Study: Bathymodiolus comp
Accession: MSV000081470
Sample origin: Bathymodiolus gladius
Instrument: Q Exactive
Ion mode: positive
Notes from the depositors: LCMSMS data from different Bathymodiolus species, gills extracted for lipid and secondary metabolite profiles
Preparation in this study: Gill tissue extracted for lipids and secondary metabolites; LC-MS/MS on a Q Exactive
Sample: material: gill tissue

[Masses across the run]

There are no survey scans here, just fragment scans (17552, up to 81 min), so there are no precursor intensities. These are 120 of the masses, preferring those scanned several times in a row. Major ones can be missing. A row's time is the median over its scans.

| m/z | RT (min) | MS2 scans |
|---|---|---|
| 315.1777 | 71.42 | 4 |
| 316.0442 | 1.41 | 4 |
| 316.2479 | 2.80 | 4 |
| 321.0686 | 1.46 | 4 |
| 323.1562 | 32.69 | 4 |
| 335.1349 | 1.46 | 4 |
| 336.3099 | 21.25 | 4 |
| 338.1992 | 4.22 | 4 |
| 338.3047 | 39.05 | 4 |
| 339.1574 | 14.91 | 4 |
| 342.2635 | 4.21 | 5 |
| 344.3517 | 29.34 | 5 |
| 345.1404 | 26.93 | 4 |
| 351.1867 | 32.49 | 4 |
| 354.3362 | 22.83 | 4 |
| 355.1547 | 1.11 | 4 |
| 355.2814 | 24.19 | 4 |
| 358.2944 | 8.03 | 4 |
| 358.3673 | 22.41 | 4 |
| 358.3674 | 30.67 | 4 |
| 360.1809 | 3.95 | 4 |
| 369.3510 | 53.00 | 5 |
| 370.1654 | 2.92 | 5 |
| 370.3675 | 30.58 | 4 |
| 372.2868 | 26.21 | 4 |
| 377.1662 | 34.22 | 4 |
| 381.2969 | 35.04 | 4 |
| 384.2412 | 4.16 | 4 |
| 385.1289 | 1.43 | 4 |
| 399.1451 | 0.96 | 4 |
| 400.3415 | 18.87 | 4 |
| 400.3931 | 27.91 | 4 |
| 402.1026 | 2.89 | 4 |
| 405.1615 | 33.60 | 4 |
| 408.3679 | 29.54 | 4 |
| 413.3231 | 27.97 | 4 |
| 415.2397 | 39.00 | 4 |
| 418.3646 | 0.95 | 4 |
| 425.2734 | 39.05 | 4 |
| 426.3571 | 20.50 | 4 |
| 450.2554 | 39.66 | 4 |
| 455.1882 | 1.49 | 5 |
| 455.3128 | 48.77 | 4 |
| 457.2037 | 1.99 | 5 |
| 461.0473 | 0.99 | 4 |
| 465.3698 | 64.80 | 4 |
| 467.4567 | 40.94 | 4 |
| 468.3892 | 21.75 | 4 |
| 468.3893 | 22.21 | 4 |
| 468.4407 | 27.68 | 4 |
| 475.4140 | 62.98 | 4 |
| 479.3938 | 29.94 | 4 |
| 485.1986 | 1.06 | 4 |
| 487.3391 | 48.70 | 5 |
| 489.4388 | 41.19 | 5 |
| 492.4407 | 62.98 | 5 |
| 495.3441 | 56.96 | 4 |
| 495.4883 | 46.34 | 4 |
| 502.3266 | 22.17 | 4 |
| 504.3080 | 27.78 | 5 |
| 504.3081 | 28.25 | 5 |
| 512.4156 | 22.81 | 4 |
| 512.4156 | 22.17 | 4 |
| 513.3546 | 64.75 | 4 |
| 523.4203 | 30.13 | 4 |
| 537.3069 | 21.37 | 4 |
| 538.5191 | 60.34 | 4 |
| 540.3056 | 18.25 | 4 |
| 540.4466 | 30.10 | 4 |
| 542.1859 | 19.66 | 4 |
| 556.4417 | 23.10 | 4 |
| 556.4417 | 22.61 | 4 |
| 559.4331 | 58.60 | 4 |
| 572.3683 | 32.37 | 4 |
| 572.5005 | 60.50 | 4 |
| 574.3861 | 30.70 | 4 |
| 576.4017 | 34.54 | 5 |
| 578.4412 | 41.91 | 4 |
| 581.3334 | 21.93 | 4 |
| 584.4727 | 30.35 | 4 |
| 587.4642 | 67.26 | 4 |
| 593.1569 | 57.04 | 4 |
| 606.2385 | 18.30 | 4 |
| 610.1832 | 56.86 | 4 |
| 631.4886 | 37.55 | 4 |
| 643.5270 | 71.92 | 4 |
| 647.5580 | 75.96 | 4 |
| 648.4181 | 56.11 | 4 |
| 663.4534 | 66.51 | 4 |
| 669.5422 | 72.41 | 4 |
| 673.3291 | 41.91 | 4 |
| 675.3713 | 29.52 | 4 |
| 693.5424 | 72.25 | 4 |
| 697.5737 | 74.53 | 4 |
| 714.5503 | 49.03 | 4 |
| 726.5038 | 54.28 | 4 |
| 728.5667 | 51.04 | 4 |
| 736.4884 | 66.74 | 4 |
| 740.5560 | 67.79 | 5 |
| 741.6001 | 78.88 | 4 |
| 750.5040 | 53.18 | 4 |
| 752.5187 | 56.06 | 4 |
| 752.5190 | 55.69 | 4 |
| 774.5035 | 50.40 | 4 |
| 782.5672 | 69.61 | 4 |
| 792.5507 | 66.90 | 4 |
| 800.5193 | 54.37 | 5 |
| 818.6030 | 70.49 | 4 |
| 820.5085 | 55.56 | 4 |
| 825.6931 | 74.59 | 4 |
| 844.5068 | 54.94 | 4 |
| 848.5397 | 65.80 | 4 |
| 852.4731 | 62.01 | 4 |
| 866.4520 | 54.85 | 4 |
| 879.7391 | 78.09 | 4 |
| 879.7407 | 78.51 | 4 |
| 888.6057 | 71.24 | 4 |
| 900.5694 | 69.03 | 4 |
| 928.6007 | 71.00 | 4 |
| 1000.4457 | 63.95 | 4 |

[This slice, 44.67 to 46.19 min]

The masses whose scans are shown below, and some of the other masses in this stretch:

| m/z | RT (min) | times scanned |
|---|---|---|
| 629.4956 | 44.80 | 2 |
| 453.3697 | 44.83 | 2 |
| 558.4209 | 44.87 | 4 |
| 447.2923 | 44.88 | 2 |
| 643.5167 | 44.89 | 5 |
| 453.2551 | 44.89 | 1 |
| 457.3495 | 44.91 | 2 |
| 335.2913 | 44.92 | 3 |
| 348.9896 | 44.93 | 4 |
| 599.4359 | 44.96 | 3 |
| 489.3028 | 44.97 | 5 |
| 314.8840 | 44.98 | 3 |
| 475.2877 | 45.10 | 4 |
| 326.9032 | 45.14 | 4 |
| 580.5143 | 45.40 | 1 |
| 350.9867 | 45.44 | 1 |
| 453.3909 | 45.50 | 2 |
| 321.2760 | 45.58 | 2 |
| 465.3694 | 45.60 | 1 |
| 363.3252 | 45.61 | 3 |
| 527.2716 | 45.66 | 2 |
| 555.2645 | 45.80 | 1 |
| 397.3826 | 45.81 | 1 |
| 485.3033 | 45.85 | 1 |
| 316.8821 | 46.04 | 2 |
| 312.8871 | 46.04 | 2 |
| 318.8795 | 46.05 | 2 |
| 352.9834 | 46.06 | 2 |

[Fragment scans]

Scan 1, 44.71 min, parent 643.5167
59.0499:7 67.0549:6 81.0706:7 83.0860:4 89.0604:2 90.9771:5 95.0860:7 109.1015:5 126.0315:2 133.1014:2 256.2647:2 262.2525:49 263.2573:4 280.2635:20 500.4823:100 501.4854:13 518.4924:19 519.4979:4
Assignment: Tentatively CCCCCCCCCC=CCCC=CC(O)C(COP(=O)(O)CCN)NC(=O)CCCCCCCCCCCCCCC or a related isomer (C36H71N2O5P, [M+H]+). Estimated probability 0.52. Class: Sphingolipids.
Structure candidates for C36H71N2O5P [M+H]+, most likely first: 0.38 CCCCCCCCCC=CCCC=CC(O)C(COP(=O)(O)CCN)NC(=O)CCCCCCCCCCCCCCC; 0.62 other
Annotated peaks: 500.4823 C34H62NO+; 280.2635 C18H34NO+; 109.1015 C8H13+; 95.0860 C7H11+; 81.0706 C6H9+; 67.0549 C5H7+; 59.0499 C3H7O+

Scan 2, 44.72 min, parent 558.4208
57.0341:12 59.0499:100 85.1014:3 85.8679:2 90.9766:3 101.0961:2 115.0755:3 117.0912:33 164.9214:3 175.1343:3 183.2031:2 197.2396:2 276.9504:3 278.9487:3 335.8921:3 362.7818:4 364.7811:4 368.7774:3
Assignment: Tentatively PPG (9), CC(O)COC(C)COC(C)COC(C)COC(C)COC(C)COC(C)COC(C)COC(C)CO (C27H56O10, [M+NH4]+). Estimated probability 0.58. Class: Organooxygen compounds.
Structure candidates for C27H56O10 [M+NH4]+, most likely first: 0.58 PPG (9), CC(O)COC(C)COC(C)COC(C)COC(C)COC(C)COC(C)COC(C)COC(C)CO; 0.42 other
Annotated peaks: 117.0912 C6H13O2+; 59.0499 C3H7O+; 57.0341 C3H5O+

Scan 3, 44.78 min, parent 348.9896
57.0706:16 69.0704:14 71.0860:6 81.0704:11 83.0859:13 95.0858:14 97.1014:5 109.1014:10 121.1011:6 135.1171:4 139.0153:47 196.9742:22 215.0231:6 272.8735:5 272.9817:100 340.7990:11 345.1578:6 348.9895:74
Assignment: Composition C9H18Cl3NaO4P+; not identified further.

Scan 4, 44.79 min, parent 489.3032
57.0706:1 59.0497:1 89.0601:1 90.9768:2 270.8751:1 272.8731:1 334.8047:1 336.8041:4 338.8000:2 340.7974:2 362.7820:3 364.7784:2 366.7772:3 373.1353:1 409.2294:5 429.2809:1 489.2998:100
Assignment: Fragments with one fitting formula: 89.0601 C4H9O2+, 59.0497 C3H7O+.

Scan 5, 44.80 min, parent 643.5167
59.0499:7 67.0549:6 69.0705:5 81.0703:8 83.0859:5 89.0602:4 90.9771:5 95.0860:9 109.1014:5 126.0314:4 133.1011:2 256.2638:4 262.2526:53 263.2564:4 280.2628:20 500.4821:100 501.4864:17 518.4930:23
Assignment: Composition C36H72N2O5P+; not identified further.

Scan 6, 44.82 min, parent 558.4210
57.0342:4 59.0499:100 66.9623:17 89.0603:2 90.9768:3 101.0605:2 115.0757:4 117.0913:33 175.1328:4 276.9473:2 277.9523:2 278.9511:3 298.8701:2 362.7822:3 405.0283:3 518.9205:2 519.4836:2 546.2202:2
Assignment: Tentatively PPG (9), CC(O)COC(C)COC(C)COC(C)COC(C)COC(C)COC(C)COC(C)COC(C)CO (C27H56O10, [M+NH4]+). Estimated probability 0.57. Class: Organooxygen compounds.
Structure candidates for C27H56O10 [M+NH4]+, most likely first: 0.57 PPG (9), CC(O)COC(C)COC(C)COC(C)COC(C)COC(C)COC(C)COC(C)COC(C)CO; 0.43 other
Annotated peaks: 117.0913 C6H13O2+; 115.0757 C6H11O2+; 59.0499 C3H7O+

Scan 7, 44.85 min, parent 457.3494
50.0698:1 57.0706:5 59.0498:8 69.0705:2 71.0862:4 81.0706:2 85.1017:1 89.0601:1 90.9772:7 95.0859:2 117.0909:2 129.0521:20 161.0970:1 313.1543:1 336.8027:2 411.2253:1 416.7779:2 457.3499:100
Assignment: Fragments with one fitting formula: 117.0909 C6H13O2+, 95.0859 C7H11+, 89.0601 C4H9O2+, 81.0706 C6H9+, 71.0862 C5H11+, 69.0705 C5H9+, 59.0498 C3H7O+.

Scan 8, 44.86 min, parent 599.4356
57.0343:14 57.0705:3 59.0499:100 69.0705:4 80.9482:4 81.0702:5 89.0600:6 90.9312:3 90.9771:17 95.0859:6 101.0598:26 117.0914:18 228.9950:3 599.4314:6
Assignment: Tentatively CC(O)COC(C)COC(C)COC(C)COC(C)COCC(C)OCC(C)OCC(C)OCC(C)OCC(C)O or a related isomer (C30H62O11, [M+H]+). Estimated probability 0.52. Class: Organooxygen compounds.
Annotated peaks: 599.4314 C30H63O11+ (precursor); 117.0914 C6H13O2+; 101.0598 C5H9O2+; 95.0859 C7H11+; 89.0600 C4H9O2+; 81.0702 C6H9+; 69.0705 C5H9+; 59.0499 C3H7O+; 57.0343 C3H5O+

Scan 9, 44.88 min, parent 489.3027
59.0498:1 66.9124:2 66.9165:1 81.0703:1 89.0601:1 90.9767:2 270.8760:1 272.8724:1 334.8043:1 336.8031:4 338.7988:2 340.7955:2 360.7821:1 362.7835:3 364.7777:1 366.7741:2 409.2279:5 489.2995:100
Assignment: Fragments with one fitting formula: 89.0601 C4H9O2+, 81.0703 C6H9+, 59.0498 C3H7O+.

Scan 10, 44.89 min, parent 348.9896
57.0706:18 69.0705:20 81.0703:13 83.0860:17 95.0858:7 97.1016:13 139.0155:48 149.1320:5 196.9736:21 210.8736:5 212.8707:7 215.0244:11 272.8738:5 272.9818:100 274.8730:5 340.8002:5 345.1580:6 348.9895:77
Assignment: Composition C9H18Cl3NaO4P+; not identified further.

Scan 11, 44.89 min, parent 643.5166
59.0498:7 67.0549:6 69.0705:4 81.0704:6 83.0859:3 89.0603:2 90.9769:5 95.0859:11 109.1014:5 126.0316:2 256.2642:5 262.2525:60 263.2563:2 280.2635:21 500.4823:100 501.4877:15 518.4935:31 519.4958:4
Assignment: Tentatively CCCCCCCCCC=CCCC=CC(O)C(COP(=O)(O)CCN)NC(=O)CCCCCCCCCCCCCCC or a related isomer (C36H71N2O5P, [M+H]+). Estimated probability 0.52. Class: Sphingolipids.
Structure candidates for C36H71N2O5P [M+H]+, most likely first: 0.38 CCCCCCCCCC=CCCC=CC(O)C(COP(=O)(O)CCN)NC(=O)CCCCCCCCCCCCCCC; 0.62 other
Annotated peaks: 518.4935 C34H64NO2+ loss of C2H8NO3P; 500.4823 C34H62NO+; 280.2635 C18H34NO+; 256.2642 C16H34NO+; 109.1014 C8H13+; 95.0859 C7H11+; 81.0704 C6H9+; 69.0705 C5H9+; 67.0549 C5H7+; 59.0498 C3H7O+

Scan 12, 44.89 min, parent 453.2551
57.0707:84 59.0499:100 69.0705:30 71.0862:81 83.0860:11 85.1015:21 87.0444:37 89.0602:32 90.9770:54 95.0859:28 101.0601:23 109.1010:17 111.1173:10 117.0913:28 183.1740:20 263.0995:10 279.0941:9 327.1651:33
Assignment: Fragments with one fitting formula: 117.0913 C6H13O2+, 111.1173 C8H15+, 109.1010 C8H13+, 101.0601 C5H9O2+, 95.0859 C7H11+, 89.0602 C4H9O2+, 87.0444 C4H7O2+, 85.1015 C6H13+, 83.0860 C6H11+, 71.0862 C5H11+, 69.0705 C5H9+.

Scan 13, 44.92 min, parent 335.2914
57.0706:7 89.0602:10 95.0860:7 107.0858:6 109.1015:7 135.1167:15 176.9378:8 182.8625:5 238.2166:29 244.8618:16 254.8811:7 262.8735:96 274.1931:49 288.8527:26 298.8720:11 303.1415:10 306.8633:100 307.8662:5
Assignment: Fragments with one fitting formula: 135.1167 C10H15+, 109.1015 C8H13+, 107.0858 C8H11+, 95.0860 C7H11+, 89.0602 C4H9O2+.

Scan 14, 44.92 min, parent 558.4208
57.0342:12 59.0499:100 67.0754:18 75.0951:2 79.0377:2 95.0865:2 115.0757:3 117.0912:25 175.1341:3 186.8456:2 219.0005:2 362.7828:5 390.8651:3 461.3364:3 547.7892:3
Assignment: Tentatively PPG (9), CC(O)COC(C)COC(C)COC(C)COC(C)COC(C)COC(C)COC(C)COC(C)CO (C27H56O10, [M+NH4]+). Estimated probability 0.57. Class: Organooxygen compounds.
Structure candidates for C27H56O10 [M+NH4]+, most likely first: 0.57 PPG (9), CC(O)COC(C)COC(C)COC(C)COC(C)COC(C)COC(C)COC(C)COC(C)CO; 0.43 other
Annotated peaks: 117.0912 C6H13O2+; 59.0499 C3H7O+; 57.0342 C3H5O+

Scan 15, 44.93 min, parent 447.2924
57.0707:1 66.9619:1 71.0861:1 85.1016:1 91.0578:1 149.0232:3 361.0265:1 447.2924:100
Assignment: Composition C21H44NaO8+; not identified further. Another ion of the same compound would help confirm this.

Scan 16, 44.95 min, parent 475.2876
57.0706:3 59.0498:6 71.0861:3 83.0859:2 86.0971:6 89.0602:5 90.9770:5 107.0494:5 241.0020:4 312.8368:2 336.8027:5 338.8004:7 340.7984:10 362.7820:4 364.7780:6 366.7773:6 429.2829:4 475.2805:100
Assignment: Neutral losses: CH2O2 to 429.2829. Fragments with one fitting formula: 107.0494 C7H7O+, 89.0602 C4H9O2+, 86.0971 C5H12N+, 83.0859 C6H11+, 71.0861 C5H11+, 59.0498 C3H7O+, 57.0706 C4H9+.

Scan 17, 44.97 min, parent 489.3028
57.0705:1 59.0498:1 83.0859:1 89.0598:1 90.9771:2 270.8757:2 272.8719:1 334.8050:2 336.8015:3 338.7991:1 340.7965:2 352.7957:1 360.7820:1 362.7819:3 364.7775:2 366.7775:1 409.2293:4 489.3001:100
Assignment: Fragments with one fitting formula: 89.0598 C4H9O2+, 83.0859 C6H11+, 59.0498 C3H7O+, 57.0705 C4H9+.

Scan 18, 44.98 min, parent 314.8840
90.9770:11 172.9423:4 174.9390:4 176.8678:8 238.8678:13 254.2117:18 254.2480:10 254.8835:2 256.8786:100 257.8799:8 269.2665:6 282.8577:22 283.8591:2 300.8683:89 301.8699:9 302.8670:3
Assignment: Likely inorganic or metal-containing ion. Estimated probability 0.80.

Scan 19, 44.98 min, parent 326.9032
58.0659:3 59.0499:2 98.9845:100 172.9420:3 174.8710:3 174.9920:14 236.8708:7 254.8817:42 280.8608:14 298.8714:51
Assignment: Likely inorganic or metal-containing ion. Estimated probability 0.80.

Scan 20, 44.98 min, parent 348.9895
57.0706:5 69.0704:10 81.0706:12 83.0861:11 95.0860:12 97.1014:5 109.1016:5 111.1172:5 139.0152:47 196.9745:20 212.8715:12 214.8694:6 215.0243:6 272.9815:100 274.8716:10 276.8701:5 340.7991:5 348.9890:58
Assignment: Composition C9H18Cl3NaO4P+; not identified further.

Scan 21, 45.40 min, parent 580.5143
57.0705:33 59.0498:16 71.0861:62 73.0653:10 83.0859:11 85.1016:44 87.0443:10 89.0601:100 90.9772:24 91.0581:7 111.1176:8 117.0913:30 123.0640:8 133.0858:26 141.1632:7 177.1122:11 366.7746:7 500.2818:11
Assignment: C32H70NO7+; most likely C32H66O7 as [M+NH4]+. No structure assigned. Estimated probability 0.89. Class: Organooxygen compounds.
Structure candidates for C32H66O7 [M+NH4]+, most likely first: 0.17 CCCCCCCCCCCCCCCCCCCCOCCOCCOCCOCCOCCOCCO (in silico); 0.04 CCCCCCCCCCOCCOCCOCCOCCOCCOCCOCCCCCCCCCC; 0.79 other
Annotated peaks: 141.1632 C10H21+; 117.0913 C6H13O2+; 111.1176 C8H15+; 87.0443 C4H7O2+; 85.1016 C6H13+; 83.0859 C6H11+; 73.0653 C4H9O+; 71.0861 C5H11+; 59.0498 C3H7O+; 57.0705 C4H9+

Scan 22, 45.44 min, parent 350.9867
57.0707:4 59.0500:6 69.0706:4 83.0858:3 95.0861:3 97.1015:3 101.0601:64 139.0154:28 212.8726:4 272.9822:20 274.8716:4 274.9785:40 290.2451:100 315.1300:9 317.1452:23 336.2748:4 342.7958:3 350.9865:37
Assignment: Best ion formula, uncertain: C9H18Cl3NaO4P+. The selected precursor is its M+2 isotope peak.

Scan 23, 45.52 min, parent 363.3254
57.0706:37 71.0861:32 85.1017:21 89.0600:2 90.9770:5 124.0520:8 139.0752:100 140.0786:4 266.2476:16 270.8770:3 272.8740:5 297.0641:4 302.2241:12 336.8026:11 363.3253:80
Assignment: Tentatively 4-hexadecyl-1,2-dimethoxybenzene, CCCCCCCCCCCCCCCCc1ccc(OC)c(OC)c1 or a related isomer (C24H42O2, [M+H]+). Estimated probability 0.52.
Annotated peaks: 363.3253 C24H43O2+ (precursor); 139.0752 C8H11O2+; 85.1017 C6H13+; 71.0861 C5H11+; 57.0706 C4H9+

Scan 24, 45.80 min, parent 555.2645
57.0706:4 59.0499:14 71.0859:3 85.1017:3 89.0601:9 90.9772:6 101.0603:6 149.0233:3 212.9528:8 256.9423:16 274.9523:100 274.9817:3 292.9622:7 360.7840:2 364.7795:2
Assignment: Fragments with one fitting formula: 101.0603 C5H9O2+, 89.0601 C4H9O2+.

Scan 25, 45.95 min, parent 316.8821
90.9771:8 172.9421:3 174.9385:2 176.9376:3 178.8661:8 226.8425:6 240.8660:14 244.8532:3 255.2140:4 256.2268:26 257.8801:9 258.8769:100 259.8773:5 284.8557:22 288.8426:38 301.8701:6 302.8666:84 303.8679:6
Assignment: Likely inorganic or metal-containing ion. Estimated probability 0.80.

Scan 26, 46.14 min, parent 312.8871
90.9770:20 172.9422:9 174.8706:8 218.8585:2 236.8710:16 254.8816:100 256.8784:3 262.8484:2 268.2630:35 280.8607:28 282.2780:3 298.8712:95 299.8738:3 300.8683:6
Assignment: Likely inorganic or metal-containing ion. Estimated probability 0.80.

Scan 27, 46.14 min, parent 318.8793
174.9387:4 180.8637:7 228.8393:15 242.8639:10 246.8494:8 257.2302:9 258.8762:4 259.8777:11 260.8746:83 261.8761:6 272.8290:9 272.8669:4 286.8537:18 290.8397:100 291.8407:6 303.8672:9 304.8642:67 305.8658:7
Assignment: Likely inorganic or metal-containing ion. Estimated probability 0.80.

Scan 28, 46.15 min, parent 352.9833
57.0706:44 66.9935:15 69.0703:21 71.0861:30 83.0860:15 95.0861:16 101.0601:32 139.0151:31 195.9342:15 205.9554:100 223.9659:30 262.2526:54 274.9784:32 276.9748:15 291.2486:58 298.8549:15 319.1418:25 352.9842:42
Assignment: Fragments with one fitting formula: 101.0601 C5H9O2+, 95.0861 C7H11+, 83.0860 C6H11+, 71.0861 C5H11+, 69.0703 C5H9+.

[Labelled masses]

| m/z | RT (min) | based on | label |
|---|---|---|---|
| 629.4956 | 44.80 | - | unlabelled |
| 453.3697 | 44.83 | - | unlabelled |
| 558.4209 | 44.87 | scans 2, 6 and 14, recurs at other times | tentatively PPG (9), C27H56O10 [M+NH4]+, usually a lab contaminant (perhaps background, or a peak's tail) |
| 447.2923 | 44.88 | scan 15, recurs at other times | probably C21H44NaO8+ (perhaps background, or a peak's tail) |
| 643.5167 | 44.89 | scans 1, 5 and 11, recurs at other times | tentatively CCCCCCCCCC=CCCC=CC(O)C(COP(=O)(O)CCN)NC(=O)CCCCCCCCCCCCCCC or an isomer, C36H71N2O5P [M+H]+ (perhaps background, or a peak's tail) |
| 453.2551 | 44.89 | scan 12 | unlabelled |
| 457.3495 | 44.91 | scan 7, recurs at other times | unlabelled (perhaps background, or a peak's tail) |
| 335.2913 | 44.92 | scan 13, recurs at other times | unlabelled (perhaps background, or a peak's tail) |
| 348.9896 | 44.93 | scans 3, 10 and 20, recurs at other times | probably C9H18Cl3NaO4P+ (perhaps background, or a peak's tail) |
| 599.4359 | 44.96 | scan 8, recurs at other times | tentatively CC(O)COC(C)COC(C)COC(C)COC(C)COCC(C)OCC(C)OCC(C)OCC(C)OCC(C)O or an isomer, C30H62O11 [M+H]+, usually a lab contaminant (perhaps background, or a peak's tail) |
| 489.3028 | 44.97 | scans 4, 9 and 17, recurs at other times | unlabelled (perhaps background, or a peak's tail) |
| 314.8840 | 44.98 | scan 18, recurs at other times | probably an inorganic or metal-containing ion (perhaps background, or a peak's tail) |
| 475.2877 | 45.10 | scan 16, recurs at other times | unlabelled (perhaps background, or a peak's tail) |
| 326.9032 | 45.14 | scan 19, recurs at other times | probably an inorganic or metal-containing ion (perhaps background, or a peak's tail) |
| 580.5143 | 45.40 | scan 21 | probably C32H66O7 [M+NH4]+, in a PEG-type series, so probably a contaminant |
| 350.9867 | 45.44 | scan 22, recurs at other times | perhaps an isotope peak of C9H18Cl3NaO4P+ (perhaps background, or a peak's tail) |
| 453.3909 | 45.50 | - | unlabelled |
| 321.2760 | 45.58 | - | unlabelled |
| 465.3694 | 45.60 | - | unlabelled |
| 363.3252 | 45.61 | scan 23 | tentatively 4-hexadecyl-1,2-dimethoxybenzene or an isomer, C24H42O2 [M+H]+ |
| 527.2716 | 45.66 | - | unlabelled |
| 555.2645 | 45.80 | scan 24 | unlabelled |
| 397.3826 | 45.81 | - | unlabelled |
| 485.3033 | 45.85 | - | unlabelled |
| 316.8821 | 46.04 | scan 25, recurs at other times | probably an inorganic or metal-containing ion (perhaps background, or a peak's tail) |
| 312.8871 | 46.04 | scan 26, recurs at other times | probably an inorganic or metal-containing ion (perhaps background, or a peak's tail) |
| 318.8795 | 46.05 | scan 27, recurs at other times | probably an inorganic or metal-containing ion (perhaps background, or a peak's tail) |
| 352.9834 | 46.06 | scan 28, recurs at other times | unlabelled (perhaps background, or a peak's tail) |